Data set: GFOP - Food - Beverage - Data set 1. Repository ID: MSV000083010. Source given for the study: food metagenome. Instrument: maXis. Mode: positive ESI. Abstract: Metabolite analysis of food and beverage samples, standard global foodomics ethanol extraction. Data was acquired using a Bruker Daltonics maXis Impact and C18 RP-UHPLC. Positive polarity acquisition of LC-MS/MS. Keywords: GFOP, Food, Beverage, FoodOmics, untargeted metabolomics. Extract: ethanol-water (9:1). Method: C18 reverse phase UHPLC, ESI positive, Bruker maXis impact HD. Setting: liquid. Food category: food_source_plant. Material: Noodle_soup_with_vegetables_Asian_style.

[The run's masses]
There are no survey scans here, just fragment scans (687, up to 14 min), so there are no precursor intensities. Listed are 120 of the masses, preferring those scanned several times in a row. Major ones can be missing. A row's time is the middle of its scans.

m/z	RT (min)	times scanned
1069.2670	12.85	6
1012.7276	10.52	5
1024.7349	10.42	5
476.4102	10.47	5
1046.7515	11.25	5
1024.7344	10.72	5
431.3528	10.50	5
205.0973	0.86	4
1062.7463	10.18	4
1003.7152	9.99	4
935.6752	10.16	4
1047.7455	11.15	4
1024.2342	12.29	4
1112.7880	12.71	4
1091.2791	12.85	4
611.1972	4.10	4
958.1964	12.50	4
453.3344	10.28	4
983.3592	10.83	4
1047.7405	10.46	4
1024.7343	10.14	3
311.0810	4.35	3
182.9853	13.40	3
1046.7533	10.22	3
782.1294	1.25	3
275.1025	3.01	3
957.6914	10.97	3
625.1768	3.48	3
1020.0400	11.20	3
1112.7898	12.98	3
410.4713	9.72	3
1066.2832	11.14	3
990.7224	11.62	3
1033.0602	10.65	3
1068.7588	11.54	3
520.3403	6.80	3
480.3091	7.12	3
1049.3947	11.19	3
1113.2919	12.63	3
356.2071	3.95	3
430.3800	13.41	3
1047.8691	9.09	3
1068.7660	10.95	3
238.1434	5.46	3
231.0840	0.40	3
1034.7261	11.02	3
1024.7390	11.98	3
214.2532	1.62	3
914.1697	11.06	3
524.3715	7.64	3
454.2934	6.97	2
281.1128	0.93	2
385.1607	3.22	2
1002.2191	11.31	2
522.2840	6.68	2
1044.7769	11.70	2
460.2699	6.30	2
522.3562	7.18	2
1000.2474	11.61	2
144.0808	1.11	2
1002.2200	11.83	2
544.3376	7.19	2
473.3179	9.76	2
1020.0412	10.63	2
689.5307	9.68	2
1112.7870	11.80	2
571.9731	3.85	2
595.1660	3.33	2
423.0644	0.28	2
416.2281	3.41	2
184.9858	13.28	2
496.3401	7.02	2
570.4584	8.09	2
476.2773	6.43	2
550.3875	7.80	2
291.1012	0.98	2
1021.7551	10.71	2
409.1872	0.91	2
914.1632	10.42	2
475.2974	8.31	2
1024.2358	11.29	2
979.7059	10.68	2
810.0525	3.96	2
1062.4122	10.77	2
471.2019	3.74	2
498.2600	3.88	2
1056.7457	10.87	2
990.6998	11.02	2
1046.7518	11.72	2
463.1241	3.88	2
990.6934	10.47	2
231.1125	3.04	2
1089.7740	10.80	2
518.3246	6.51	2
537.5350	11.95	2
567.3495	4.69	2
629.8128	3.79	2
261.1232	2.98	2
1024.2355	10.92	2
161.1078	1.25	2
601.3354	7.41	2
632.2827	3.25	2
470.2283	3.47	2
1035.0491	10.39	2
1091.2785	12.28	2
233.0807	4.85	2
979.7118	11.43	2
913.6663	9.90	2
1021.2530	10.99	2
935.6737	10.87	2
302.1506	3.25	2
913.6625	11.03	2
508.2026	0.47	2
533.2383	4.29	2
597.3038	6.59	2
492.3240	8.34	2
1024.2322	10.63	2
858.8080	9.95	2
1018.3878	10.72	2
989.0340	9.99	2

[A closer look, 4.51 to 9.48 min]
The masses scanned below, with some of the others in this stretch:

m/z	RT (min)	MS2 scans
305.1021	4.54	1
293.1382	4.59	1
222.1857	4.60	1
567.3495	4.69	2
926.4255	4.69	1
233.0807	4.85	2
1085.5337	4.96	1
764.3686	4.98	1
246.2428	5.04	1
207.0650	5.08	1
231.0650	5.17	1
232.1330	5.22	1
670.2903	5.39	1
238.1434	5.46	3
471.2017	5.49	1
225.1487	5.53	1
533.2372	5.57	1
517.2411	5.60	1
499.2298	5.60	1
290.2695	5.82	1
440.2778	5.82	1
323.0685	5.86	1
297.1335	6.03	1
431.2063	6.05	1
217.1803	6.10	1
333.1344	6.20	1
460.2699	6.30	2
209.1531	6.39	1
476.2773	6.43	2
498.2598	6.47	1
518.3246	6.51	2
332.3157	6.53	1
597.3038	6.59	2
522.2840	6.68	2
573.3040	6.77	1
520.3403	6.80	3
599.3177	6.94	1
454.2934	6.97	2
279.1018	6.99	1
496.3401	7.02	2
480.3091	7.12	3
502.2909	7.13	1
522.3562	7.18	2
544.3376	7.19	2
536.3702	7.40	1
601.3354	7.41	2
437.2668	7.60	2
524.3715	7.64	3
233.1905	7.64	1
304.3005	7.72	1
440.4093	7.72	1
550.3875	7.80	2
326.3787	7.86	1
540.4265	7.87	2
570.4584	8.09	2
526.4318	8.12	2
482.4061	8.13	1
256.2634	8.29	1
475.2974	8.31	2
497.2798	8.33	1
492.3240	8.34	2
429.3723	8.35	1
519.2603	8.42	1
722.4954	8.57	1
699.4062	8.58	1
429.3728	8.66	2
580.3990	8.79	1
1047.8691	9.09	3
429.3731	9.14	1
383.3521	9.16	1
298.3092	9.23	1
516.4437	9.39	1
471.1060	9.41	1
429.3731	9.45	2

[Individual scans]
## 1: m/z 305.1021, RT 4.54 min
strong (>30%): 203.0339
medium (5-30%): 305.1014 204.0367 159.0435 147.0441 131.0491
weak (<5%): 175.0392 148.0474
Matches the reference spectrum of Oxypeucedanin. Formula C16H16O6, ion [M+H]+, structure CC(C)(O)C(O)COc1c2ccoc2cc2oc(=O)ccc12. Regioisomers cannot be ruled out by MS2. Compound class: Phenylpropanoids and polyketides > Coumarins and derivatives.
Peak assignments:
131.0491 = C9H7O+ (loss of C7H10O5)
147.0441 = C9H7O2+ (loss of C7H10O4)
159.0435 = C10H7O2+ (loss of C6H10O4)
175.0392 = C10H7O3+ (loss of C6H10O3)
203.0339 = C11H7O4+ from *Oc1c2ccoc2cc2oc(=O)ccc12
305.1014 = C16H17O6+ precursor

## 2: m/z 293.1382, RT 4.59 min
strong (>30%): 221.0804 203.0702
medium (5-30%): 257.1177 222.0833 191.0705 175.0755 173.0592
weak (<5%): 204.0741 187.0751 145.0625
Ion formula C16H21O5+; adduct and structure open. Class: Benzopyrans.
Candidates for C16H20O5 [M+H]+, with the chance of each:
Coriandrone B, COc1cc2c(c3c1CC(O)C(C)(C)O3)C(=O)OC(C)C2: 0.15
C=C(C)C(O)Cc1c(OC)cc2c(c1O)C(=O)OC(C)C2: 0.07
COc1cc2c(c(O)c1CC1OC1(C)C)C(=O)OC(C)C2 (in silico): 0.05
Coriandrone A, COc1cc2c(c3c1CC(C(C)(C)O)O3)C(=O)OC(C)C2: 0.05
something else: 0.68
Peak assignments:
173.0592 = C11H9O2+ (loss of C5H12O3)
175.0755 = C11H11O2+ (loss of C5H10O3)
187.0751 = C12H11O2+ (loss of C4H10O3)
191.0705 = C11H11O3+ (loss of C5H10O2)
203.0702 = C12H11O3+ (loss of C4H10O2)
221.0804 = C12H13O4+ (loss of C4H8O)
257.1177 = C16H17O3+ (loss of 2 H2O)

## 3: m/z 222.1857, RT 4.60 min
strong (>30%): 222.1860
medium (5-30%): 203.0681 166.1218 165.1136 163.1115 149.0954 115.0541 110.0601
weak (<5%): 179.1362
Ion C14H24NO+, likely [M+H]+ of C14H23NO; structure open.

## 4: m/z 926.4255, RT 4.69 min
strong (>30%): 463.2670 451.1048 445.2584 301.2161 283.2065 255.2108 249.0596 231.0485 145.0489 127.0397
Ion formula probably C41H68NO22+. Another ion of the same compound would help confirm this.
Peak assignments:
127.0397 = C6H7O3+
255.2108 = C19H27+
283.2065 = C20H27O+
301.2161 = C20H29O2+
445.2584 = C26H37O6+
451.1048 = C24H19O9+

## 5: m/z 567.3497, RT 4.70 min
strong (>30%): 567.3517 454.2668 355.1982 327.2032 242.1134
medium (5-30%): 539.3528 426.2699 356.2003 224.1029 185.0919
Ion C27H47N6O7+, likely [M+H]+ of C27H46N6O7; structure open. Class: Carboxylic acids and derivatives.
Candidates for C27H46N6O7 [M+H]+, with the chance of each:
Cyclo(glycylleucylvalylleucylprolylseryl), CC(C)CC1N=C(O)C(C(C)C)N=C(O)C(CC(C)C)N=C(O)CN=C(O)C(CO)N=C(O)C2CCCN2C1=O: 0.09
CCC(C)C1NC(=O)CNC(=O)C(CO)NC(=O)C2CCCN2C(=O)C(C(C)CC)NC(=O)C(C(C)C)NC1=O (in silico): 0.06
something else: 0.85
Peak assignments:
185.0919 = C8H13N2O3+
224.1029 = C10H14N3O3+
242.1134 = C10H16N3O4+
327.2032 = C15H27N4O4+
355.1982 = C16H27N4O5+
454.2668 = C21H36N5O6+ (loss of C6H11NO)
567.3517 = C27H47N6O7+ precursor

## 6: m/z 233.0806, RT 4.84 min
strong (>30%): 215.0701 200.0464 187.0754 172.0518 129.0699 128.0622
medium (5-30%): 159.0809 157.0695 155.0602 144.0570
Ion formula C13H13O4+; adduct and structure open.
Peak assignments:
128.0622 = C10H8+•
129.0699 = C10H9+ (loss of C3H4O4)
144.0570 = C10H8O+•
159.0809 = C11H11O+ (loss of C2H2O3)
172.0518 = C11H8O2+•
187.0754 = C12H11O2+ (loss of CH2O2)
200.0464 = C12H8O3+•
215.0701 = C13H11O3+ (loss of H2O)

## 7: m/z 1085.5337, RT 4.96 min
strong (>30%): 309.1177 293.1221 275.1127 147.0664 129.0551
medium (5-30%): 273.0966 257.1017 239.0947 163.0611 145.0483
[M+H]+ of C50H84O25; probably Capsianoside ii, C=CC(C)(CCC=C(C)CCC=C(C)CCC=C(C)COC1OC(C)C(O)C(OC2OC(COC3OC(C)C(O)C(O)C3O)C(O)C(O)C2O)C1O)OC1OC(CO)C(O)C(O)C1OC1OC(CO)C(O)C(O)C1O or a near isomer. Class: Prenol lipids.
Peak assignments:
129.0551 = C6H9O3+
147.0664 = C6H11O4+
163.0611 = C6H11O5+
257.1017 = C12H17O6+
273.0966 = C12H17O7+
275.1127 = C12H19O7+
309.1177 = C12H21O9+

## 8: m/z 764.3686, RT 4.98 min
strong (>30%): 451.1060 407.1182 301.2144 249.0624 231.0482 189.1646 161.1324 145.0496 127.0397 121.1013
Low-mass fragments fit 161.1324 C12H17+, 127.0397 C6H7O3+, 121.1013 C9H13+.

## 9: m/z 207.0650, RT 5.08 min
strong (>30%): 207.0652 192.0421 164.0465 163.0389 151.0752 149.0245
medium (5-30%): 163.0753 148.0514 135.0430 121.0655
[M+H]+, C11H10O4, COc1cc(OC)c2ccc(=O)oc2c1, Citropten [level 2] Isomers are not excluded.
Peak assignments:
121.0655 = C8H9O+ (loss of C3H2O3)
148.0514 = C9H8O2+•
149.0245 = C8H5O3+ (loss of C3H6O)
151.0752 = C9H11O2+ (loss of C2O2)
163.0389 = C9H7O3+ (loss of C2H4O)
163.0753 = C10H11O2+ (loss of CO2)
164.0465 = C9H8O3+•
192.0421 = C10H8O4+•
207.0652 = C11H11O4+ precursor

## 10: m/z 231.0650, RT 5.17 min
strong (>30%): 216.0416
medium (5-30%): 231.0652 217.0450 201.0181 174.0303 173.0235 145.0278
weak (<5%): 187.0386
Ion C13H11O4+, likely [M+H]+ of C13H10O4; structure open.
Candidates for C13H10O4 [M+H]+, with the chance of each:
1-(4-methoxyfuro[2,3-f][1]benzofuran-8-yl)ethanone, COc1c2ccoc2c(C(C)=O)c2ccoc12: 0.09
Coriandrin, COc1c2ccoc2cc2cc(C)oc(=O)c12: 0.08
Visnagin, COc1c2ccoc2cc2oc(C)cc(=O)c12: 0.05
something else: 0.78
Peak assignments:
216.0416 = C12H8O4+•
231.0652 = C13H11O4+ precursor

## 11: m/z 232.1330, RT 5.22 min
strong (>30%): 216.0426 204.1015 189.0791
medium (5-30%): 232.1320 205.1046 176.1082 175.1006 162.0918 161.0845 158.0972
Ion formula C14H18NO2+; adduct and structure open.
Candidates for C14H17NO2 [M+H]+, with the chance of each:
6-ethoxy-2,2,4-trimethylquinolin-8-one, CCOC1=CC(=O)C2=NC(C)(C)C=C(C)C2=C1: 0.16
something else: 0.84
Peak assignments:
158.0972 = C11H12N+ (loss of C3H6O2)
162.0918 = C10H12NO+ (loss of C4H6O)
176.1082 = C11H14NO+ (loss of C3H4O)
189.0791 = C11H11NO2+•
204.1015 = C12H14NO2+ (loss of C2H4)
232.1320 = C14H18NO2+ precursor

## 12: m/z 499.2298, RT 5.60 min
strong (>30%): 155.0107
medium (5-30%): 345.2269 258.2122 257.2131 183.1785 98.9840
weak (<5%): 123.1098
Ion formula C21H40O11P+; adduct and structure open. Another ion of the same compound would help confirm this.
Peak assignments:
98.9840 = H4O4P+
155.0107 = C3H8O5P+
345.2269 = C18H33O6+ (loss of C3H7O5P)

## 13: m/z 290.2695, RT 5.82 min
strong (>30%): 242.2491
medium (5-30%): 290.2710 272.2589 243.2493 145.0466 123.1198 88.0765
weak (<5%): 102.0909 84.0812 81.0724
Ion C16H36NO3+, likely [M+H]+ of C16H35NO3; structure open.
Candidates for C16H35NO3 [M+H]+, with the chance of each:
N,N-bis(2-hydroxyethyl)dodecan-1-amine oxide, CCCCCCCCCCCC[N+]([O-])(CCO)CCO: 0.46
something else: 0.54
Peak assignments:
84.0812 = C5H10N+
88.0765 = C4H10NO+
102.0909 = C5H12NO+ (loss of C11H24O2)
242.2491 = C15H32NO+ (loss of CH4O2)
272.2589 = C16H34NO2+ (loss of H2O)
290.2710 = C16H36NO3+ precursor

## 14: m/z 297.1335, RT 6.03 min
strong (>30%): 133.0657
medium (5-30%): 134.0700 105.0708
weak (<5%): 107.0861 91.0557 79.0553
Ion C15H21O6+, likely [M+H]+ of C15H20O6; structure open.
Peak assignments:
79.0553 = C6H7+
105.0708 = C8H9+ (loss of C7H12O6)
107.0861 = C8H11+ (loss of C7H10O6)
133.0657 = C9H9O+ (loss of C6H12O5)

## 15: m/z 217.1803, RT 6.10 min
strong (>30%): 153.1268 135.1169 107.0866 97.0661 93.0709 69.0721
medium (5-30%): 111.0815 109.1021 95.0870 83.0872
Ion formula probably C12H25O3+. This spectrum alone may not be enough to confirm it.
Candidates for C12H24O3 [M+H]+, with the chance of each:
CC(C)C(=O)OCC(C)(C)C(O)C(C)C: 0.12
(1-hydroxy-2,2,4-trimethylpentan-3-yl) 2-methylpropanoate, CC(C)C(=O)OC(C(C)C)C(C)(C)CO: 0.03
something else: 0.85
Peak assignments:
93.0709 = C7H9+
107.0866 = C8H11+
109.1021 = C8H13+
111.0815 = C7H11O+
135.1169 = C10H15+

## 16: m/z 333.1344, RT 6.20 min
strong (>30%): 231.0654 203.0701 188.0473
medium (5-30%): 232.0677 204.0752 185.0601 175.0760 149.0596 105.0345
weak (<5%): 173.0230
Ion C18H21O6+, likely [M+H]+ of C18H20O6; structure open.
Peak assignments:
105.0345 = C7H5O+
149.0596 = C9H9O2+ (loss of C9H12O4)
175.0760 = C11H11O2+ (loss of C7H10O4)
185.0601 = C12H9O2+ (loss of C6H12O4)
188.0473 = C11H8O3+•
203.0701 = C12H11O3+ (loss of C6H10O3)
231.0654 = C13H11O4+ (loss of C5H10O2)

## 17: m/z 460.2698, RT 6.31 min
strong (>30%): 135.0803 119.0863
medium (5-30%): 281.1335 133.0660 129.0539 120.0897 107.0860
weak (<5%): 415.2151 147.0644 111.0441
Low-mass fragments fit 119.0863 C9H11+, 107.0860 C8H11+. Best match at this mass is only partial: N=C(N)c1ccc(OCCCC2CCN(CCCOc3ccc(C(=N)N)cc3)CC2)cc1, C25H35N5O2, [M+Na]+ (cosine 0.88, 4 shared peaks).

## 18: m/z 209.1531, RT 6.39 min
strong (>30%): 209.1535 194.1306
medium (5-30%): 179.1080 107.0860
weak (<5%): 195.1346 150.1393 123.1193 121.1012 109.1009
Ion C13H21O2+, likely [M+H]+ of C13H20O2; structure open. Class: Pyrans.
Peak assignments:
107.0860 = C8H11+ (loss of C5H10O2)
109.1009 = C8H13+ (loss of C5H8O2)
121.1012 = C9H13+ (loss of C4H8O2)
179.1080 = C11H15O2+ (loss of C2H6)
194.1306 = C12H18O2+•
209.1535 = C13H21O2+ precursor

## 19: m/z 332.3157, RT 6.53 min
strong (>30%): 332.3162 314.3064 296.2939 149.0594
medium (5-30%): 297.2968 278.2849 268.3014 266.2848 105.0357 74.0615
Mass differences fit H2O to 314.3064, 3 H2O to 278.2849, CH2O2 + H2O to 268.3014.

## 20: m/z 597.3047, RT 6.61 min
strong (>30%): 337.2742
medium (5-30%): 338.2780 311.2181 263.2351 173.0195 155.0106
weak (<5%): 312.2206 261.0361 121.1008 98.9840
Tentatively the lipid LPI 18:2 (C27H49O12P, [M+H]+).
Peak assignments:
155.0106 = C3H8O5P+
337.2742 = C21H37O3+

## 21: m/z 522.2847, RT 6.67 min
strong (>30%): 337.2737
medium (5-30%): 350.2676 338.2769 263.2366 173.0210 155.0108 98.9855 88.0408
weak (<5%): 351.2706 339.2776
Ion formula C24H45NO9P+; adduct and structure open. Class: Glycerophospholipids.
Peak assignments:
155.0108 = C3H8O5P+
173.0210 = C3H10O6P+
263.2366 = C18H31O+
337.2737 = C21H37O3+ (loss of C3H8NO6P)

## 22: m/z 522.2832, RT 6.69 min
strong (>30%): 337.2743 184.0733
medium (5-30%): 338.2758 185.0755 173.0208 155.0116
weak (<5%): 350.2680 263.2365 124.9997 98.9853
Tentatively the lipid LPS 18:2 (C24H44NO9P, [M+H]+).
Peak assignments:
98.9853 = H4O4P+
155.0116 = C3H8O5P+
173.0208 = C3H10O6P+
184.0733 = C5H15NO4P+
337.2743 = C21H37O3+ (loss of C3H8NO6P)

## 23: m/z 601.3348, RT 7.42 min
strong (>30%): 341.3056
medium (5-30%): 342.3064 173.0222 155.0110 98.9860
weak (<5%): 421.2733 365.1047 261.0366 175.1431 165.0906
Probably LPI 18:0, C27H53O12P, as [M+H]+.
Peak assignments:
155.0110 = C3H8O5P+
173.0222 = C3H10O6P+
341.3056 = C21H41O3+

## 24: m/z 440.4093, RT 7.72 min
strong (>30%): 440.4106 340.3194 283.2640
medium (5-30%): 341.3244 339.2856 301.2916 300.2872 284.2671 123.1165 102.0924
Ion formula probably C27H54NO3+. This scan alone may not settle the call.

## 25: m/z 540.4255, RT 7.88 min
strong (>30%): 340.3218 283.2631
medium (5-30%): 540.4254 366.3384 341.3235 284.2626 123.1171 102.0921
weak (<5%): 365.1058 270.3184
Ion C31H58NO6+, likely [M+H]+ of C31H57NO6; structure open. Class: Fatty Acyls.
Candidates for C31H57NO6 [M+H]+, with the chance of each:
CCCCCCCCCCCCCCCC(=O)OCCN1C(C)(C)CC(OC(=O)CCC(=O)O)CC1(C)C (in silico): 0.23
something else: 0.77
Peak assignments:
102.0921 = C5H12NO+
123.1171 = C9H15+
283.2631 = C18H35O2+
340.3218 = C21H42NO2+
366.3384 = C23H44NO2+ (loss of C8H14O4)
540.4254 = C31H58NO6+ precursor

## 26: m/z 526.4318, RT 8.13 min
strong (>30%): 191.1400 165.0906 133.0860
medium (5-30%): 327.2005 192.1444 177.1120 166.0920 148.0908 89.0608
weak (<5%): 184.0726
Ion C27H60NO8+, likely [M+NH4]+ of C27H56O8; structure open. Class: Organooxygen compounds. This scan alone may not settle the call.
Candidates for C27H56O8 [M+NH4]+, with the chance of each:
CCCCCCCCCCCCCOCCOCCOCCOCCOCCOCCOCCO: 0.13
CC(C)CCCCCCCCCCOCCOCCOCCOCCOCCOCCOCCO: 0.11
something else: 0.76
Peak assignments:
165.0906 = C10H13O2+

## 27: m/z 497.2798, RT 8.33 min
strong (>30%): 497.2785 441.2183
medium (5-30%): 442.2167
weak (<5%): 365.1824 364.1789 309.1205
[M+Na]+ of C28H43O4P; best candidate, uncertain: bis(2,4-ditert-butylphenyl) hydrogen phosphate, CC(C)(C)c1ccc(OP(=O)(O)Oc2ccc(C(C)(C)C)cc2C(C)(C)C)c(C(C)(C)C)c1. Class: Organic phosphoric acids and derivatives. Another ion of the same compound would help confirm this.
Peak assignments:
364.1789 = C18H30NaO4P+•
441.2183 = C24H35NaO4P+ (loss of C4H8)
497.2785 = C28H43NaO4P+ precursor

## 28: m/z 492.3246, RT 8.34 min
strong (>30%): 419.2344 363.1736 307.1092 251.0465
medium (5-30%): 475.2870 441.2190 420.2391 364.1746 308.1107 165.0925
Comes out with scan 27, and the two masses fit one molecule, C28H43O4P, as [M+Na]+ there and [M+NH4]+ here. [M+NH4]+ of C28H43O4P; best candidate, uncertain: bis(2,4-ditert-butylphenyl) hydrogen phosphate, CC(C)(C)c1ccc(OP(=O)(O)Oc2ccc(C(C)(C)C)cc2C(C)(C)C)c(C(C)(C)C)c1. Class: Organic phosphoric acids and derivatives.
Candidates for C28H43O4P [M+NH4]+, with the chance of each:
bis(2,4-ditert-butylphenyl) hydrogen phosphate, CC(C)(C)c1ccc(OP(=O)(O)Oc2ccc(C(C)(C)C)cc2C(C)(C)C)c(C(C)(C)C)c1: 0.63
bis(2,6-ditert-butylphenyl) hydrogen phosphate, CC(C)(C)c1cccc(C(C)(C)C)c1OP(=O)(O)Oc1c(C(C)(C)C)cccc1C(C)(C)C: 0.04
bis(3,5-ditert-butylphenyl) hydrogen phosphate, CC(C)(C)c1cc(OP(=O)(O)Oc2cc(C(C)(C)C)cc(C(C)(C)C)c2)cc(C(C)(C)C)c1: 0.03
something else: 0.30
Peak assignments:
251.0465 = C12H12O4P+
307.1092 = C16H20O4P+ (loss of C12H27N)
363.1736 = C20H28O4P+ (loss of C8H19N)
419.2344 = C24H36O4P+ (loss of C4H11N)

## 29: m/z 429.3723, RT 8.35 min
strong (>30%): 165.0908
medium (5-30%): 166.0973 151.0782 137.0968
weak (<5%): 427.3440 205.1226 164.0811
Ion C29H49O2+, likely [M+H]+ of C29H48O2; structure open. Class: Prenol lipids.
Candidates for C29H48O2 [M+H]+, with the chance of each:
Cc1c(C)c2c(c(C)c1O)CCC(C)(C=CCC(C)CCCC(C)CCCC(C)C)O2: 0.19
Cc1c(C)c2c(c(C)c1O)CCC(C)(CCCC(C)CCCC(C)CCC1CC1C)O2: 0.05
C=C(C)C(CCC(C)CCCC(C)C)CCC1(C)CCc2c(C)c(O)c(C)c(C)c2O1: 0.04
CCCCCCCCCCCCCC=CCC1(C)CCc2c(C)c(O)c(C)c(C)c2O1: 0.03
something else: 0.69
Peak assignments:
137.0968 = C9H13O+
165.0908 = C10H13O2+
205.1226 = C13H17O2+

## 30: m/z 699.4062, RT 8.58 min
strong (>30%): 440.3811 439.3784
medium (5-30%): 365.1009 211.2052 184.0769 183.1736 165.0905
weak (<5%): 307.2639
Ion C33H64O13P+, likely [M+H]+ of C33H63O13P; structure open. Class: Glycerophospholipids.
Peak assignments:
165.0905 = C10H13O2+
211.2052 = C14H27O+
365.1009 = C14H22O9P+
439.3784 = C27H51O4+

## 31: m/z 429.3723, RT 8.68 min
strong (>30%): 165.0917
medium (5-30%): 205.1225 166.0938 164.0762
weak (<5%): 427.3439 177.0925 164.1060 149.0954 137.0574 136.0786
Ion formula probably C29H49O2+. This spectrum alone may not be enough to confirm it.
Candidates for C29H48O2 [M+H]+, with the chance of each:
Cc1c(C)c2c(c(C)c1O)C=CC(C)(CCCC(C)CCCC(C)CCCC(C)C)O2: 0.22
something else: 0.78
Peak assignments:
165.0917 = C10H13O2+
205.1225 = C13H17O2+

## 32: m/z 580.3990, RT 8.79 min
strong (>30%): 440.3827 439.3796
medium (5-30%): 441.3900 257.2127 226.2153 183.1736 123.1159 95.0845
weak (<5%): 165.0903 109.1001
PE 24:0, C29H58NO8P, [M+H]+; phosphatidylethanolamine by its class-specific fragments.
Peak assignments:
257.2127 = C15H29O3+
439.3796 = C27H51O4+ (loss of C2H8NO4P)

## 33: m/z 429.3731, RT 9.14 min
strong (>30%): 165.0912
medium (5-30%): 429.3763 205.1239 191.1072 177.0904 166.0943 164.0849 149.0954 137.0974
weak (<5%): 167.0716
Ion C29H49O2+, likely [M+H]+ of C29H48O2; structure open. Class: Prenol lipids. This scan alone may not settle the call.
Candidates for C29H48O2 [M+H]+, with the chance of each:
Cc1c(C)c2c(c(C)c1O)CCC(C)(C=CCC(C)CCCC(C)CCCC(C)C)O2: 0.17
Cc1c(C)c2c(c(C)c1O)CCC(C)(CCCC(C)CCCC(C)CCC1CC1C)O2: 0.05
C=C(C)C(CCC(C)CCCC(C)C)CCC1(C)CCc2c(C)c(O)c(C)c(C)c2O1: 0.04
CCCCCCCCCCCCCC=CCC1(C)CCc2c(C)c(O)c(C)c(C)c2O1: 0.03
something else: 0.71
Peak assignments:
137.0974 = C9H13O+
165.0912 = C10H13O2+
191.1072 = C12H15O2+
429.3763 = C29H49O2+ precursor

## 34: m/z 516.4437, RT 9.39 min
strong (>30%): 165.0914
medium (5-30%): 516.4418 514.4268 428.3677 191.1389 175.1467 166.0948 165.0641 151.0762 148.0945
Low-mass fragments fit 151.0762 C9H11O2+. Formula candidates: C33H58NO3+, score 0.27.

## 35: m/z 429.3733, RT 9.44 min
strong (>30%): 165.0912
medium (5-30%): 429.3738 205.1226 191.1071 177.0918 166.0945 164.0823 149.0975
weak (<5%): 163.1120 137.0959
Ion C29H49O2+, likely [M+H]+ of C29H48O2; structure open. Class: Prenol lipids.
Candidates for C29H48O2 [M+H]+, with the chance of each:
Cc1c(C)c2c(c(C)c1O)CCC(C)(C=CCC(C)CCCC(C)CCCC(C)C)O2: 0.19
Cc1c(C)c2c(c(C)c1O)CCC(C)(CCCC(C)CCCC(C)CCC1CC1C)O2: 0.05
C=C(C)C(CCC(C)CCCC(C)C)CCC1(C)CCc2c(C)c(O)c(C)c(C)c2O1: 0.04
CCCCCCCCCCCCCC=CCC1(C)CCc2c(C)c(O)c(C)c(C)c2O1: 0.03
something else: 0.69
Peak assignments:
137.0959 = C9H13O+
163.1120 = C11H15O+
165.0912 = C10H13O2+
177.0918 = C11H13O2+
191.1071 = C12H15O2+
205.1226 = C13H17O2+
429.3738 = C29H49O2+ precursor

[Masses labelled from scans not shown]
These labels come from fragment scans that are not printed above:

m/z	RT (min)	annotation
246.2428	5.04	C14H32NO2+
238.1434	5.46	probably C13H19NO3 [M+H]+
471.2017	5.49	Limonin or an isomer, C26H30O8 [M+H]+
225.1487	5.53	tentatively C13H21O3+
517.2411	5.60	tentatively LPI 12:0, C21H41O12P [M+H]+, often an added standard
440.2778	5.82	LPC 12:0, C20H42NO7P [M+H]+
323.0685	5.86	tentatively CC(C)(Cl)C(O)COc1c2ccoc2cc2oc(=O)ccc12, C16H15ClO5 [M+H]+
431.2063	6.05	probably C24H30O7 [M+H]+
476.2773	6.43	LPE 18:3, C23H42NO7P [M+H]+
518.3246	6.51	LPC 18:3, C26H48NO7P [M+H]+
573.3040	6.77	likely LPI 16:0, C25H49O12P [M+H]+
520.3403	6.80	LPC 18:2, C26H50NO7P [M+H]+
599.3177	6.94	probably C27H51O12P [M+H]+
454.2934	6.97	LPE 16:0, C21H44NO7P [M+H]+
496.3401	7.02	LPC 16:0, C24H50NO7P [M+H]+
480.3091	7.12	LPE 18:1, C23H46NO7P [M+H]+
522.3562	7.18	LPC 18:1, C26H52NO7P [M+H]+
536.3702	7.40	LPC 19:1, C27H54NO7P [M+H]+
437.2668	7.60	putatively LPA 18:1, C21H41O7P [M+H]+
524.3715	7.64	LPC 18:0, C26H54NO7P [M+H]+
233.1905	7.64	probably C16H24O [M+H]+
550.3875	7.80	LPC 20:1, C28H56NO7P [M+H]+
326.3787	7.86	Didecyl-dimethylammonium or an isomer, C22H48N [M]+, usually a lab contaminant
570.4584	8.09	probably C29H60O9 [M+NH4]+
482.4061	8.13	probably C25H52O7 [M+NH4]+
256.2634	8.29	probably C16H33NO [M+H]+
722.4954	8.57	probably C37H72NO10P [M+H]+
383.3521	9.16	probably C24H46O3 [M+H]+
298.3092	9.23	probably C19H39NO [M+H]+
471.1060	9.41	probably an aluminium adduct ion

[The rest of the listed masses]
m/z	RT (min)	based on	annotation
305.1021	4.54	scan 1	putatively Oxypeucedanin, C16H16O6 [M+H]+
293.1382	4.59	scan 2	C16H21O5+
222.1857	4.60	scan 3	probably C14H23NO [M+H]+
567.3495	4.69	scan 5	probably C27H46N6O7 [M+H]+
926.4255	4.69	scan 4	tentatively C41H68NO22+
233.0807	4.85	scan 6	C13H13O4+
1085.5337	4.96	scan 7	likely Capsianoside ii or an isomer, C50H84O25 [M+H]+
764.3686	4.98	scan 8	no label
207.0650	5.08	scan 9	putatively Citropten, C11H10O4 [M+H]+
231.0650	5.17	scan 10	probably C13H10O4 [M+H]+
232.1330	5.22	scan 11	C14H18NO2+
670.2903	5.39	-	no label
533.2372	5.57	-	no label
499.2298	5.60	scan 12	probably C21H40O11P+
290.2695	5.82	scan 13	probably C16H35NO3 [M+H]+
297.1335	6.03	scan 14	probably C15H20O6 [M+H]+
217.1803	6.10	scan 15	tentatively C12H25O3+
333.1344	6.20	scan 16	probably C18H20O6 [M+H]+
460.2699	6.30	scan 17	no label
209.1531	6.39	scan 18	probably C13H20O2 [M+H]+
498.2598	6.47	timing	probably [M+Na]+ of the molecule that gives 476.2773 (LPE 18:3)
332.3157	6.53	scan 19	no label
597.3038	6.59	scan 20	tentatively LPI 18:2, C27H49O12P [M+H]+
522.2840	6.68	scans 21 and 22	tentatively LPS 18:2, C24H44NO9P [M+H]+
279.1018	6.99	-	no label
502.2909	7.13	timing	probably [M+Na]+ of the molecule that gives 480.3091 (LPE 18:1)
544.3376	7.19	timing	probably [M+Na]+ of the molecule that gives 522.3562 (LPC 18:1)
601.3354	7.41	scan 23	likely LPI 18:0, C27H53O12P [M+H]+
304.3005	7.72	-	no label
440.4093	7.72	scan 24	tentatively C27H54NO3+
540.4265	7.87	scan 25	probably C31H57NO6 [M+H]+
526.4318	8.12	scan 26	probably C27H56O8 [M+NH4]+
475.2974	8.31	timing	probably [M+H]+ of the molecule that gives 492.3240 (C28H43O4P), usually a lab contaminant
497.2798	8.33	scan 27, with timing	probably [M+Na]+ of the molecule that gives 492.3240 (C28H43O4P), usually a lab contaminant
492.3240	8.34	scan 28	tentatively bis(2,4-ditert-butylphenyl) hydrogen phosphate, C28H43O4P [M+NH4]+, usually a lab contaminant
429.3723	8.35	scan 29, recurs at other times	probably C29H48O2 [M+H]+ (perhaps background, or a peak's tail)
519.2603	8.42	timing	probably [M+2Na-H]+ of the molecule that gives 492.3240 (C28H43O4P), usually a lab contaminant
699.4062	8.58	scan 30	probably C33H63O13P [M+H]+
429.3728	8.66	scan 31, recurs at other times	tentatively C29H49O2+ (perhaps background, or a peak's tail)
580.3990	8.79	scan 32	PE 24:0, C29H58NO8P [M+H]+
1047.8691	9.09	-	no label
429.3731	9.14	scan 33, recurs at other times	probably C29H48O2 [M+H]+ (perhaps background, or a peak's tail)
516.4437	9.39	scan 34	no label
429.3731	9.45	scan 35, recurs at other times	probably C29H48O2 [M+H]+ (perhaps background, or a peak's tail)

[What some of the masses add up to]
- At 6.43 min, 2 masses probably come from one molecule, LPE 18:3 (C23H42NO7P): 476.2773 [M+H]+ and 498.2598 [M+Na]+.
- At 7.12 min, 2 masses probably come from one molecule, LPE 18:1 (C23H46NO7P): 480.3091 [M+H]+ and 502.2909 [M+Na]+.
- At 7.18 min, 2 masses probably come from one molecule, LPC 18:1 (C26H52NO7P): 522.3562 [M+H]+ and 544.3376 [M+Na]+.
- At 8.34 min, 4 masses probably come from one molecule, tentatively bis(2,4-ditert-butylphenyl) hydrogen phosphate (C28H43O4P), usually a lab contaminant: 492.3240 [M+NH4]+, 475.2974 [M+H]+, 497.2798 [M+Na]+ and 519.2603 [M+2Na-H]+.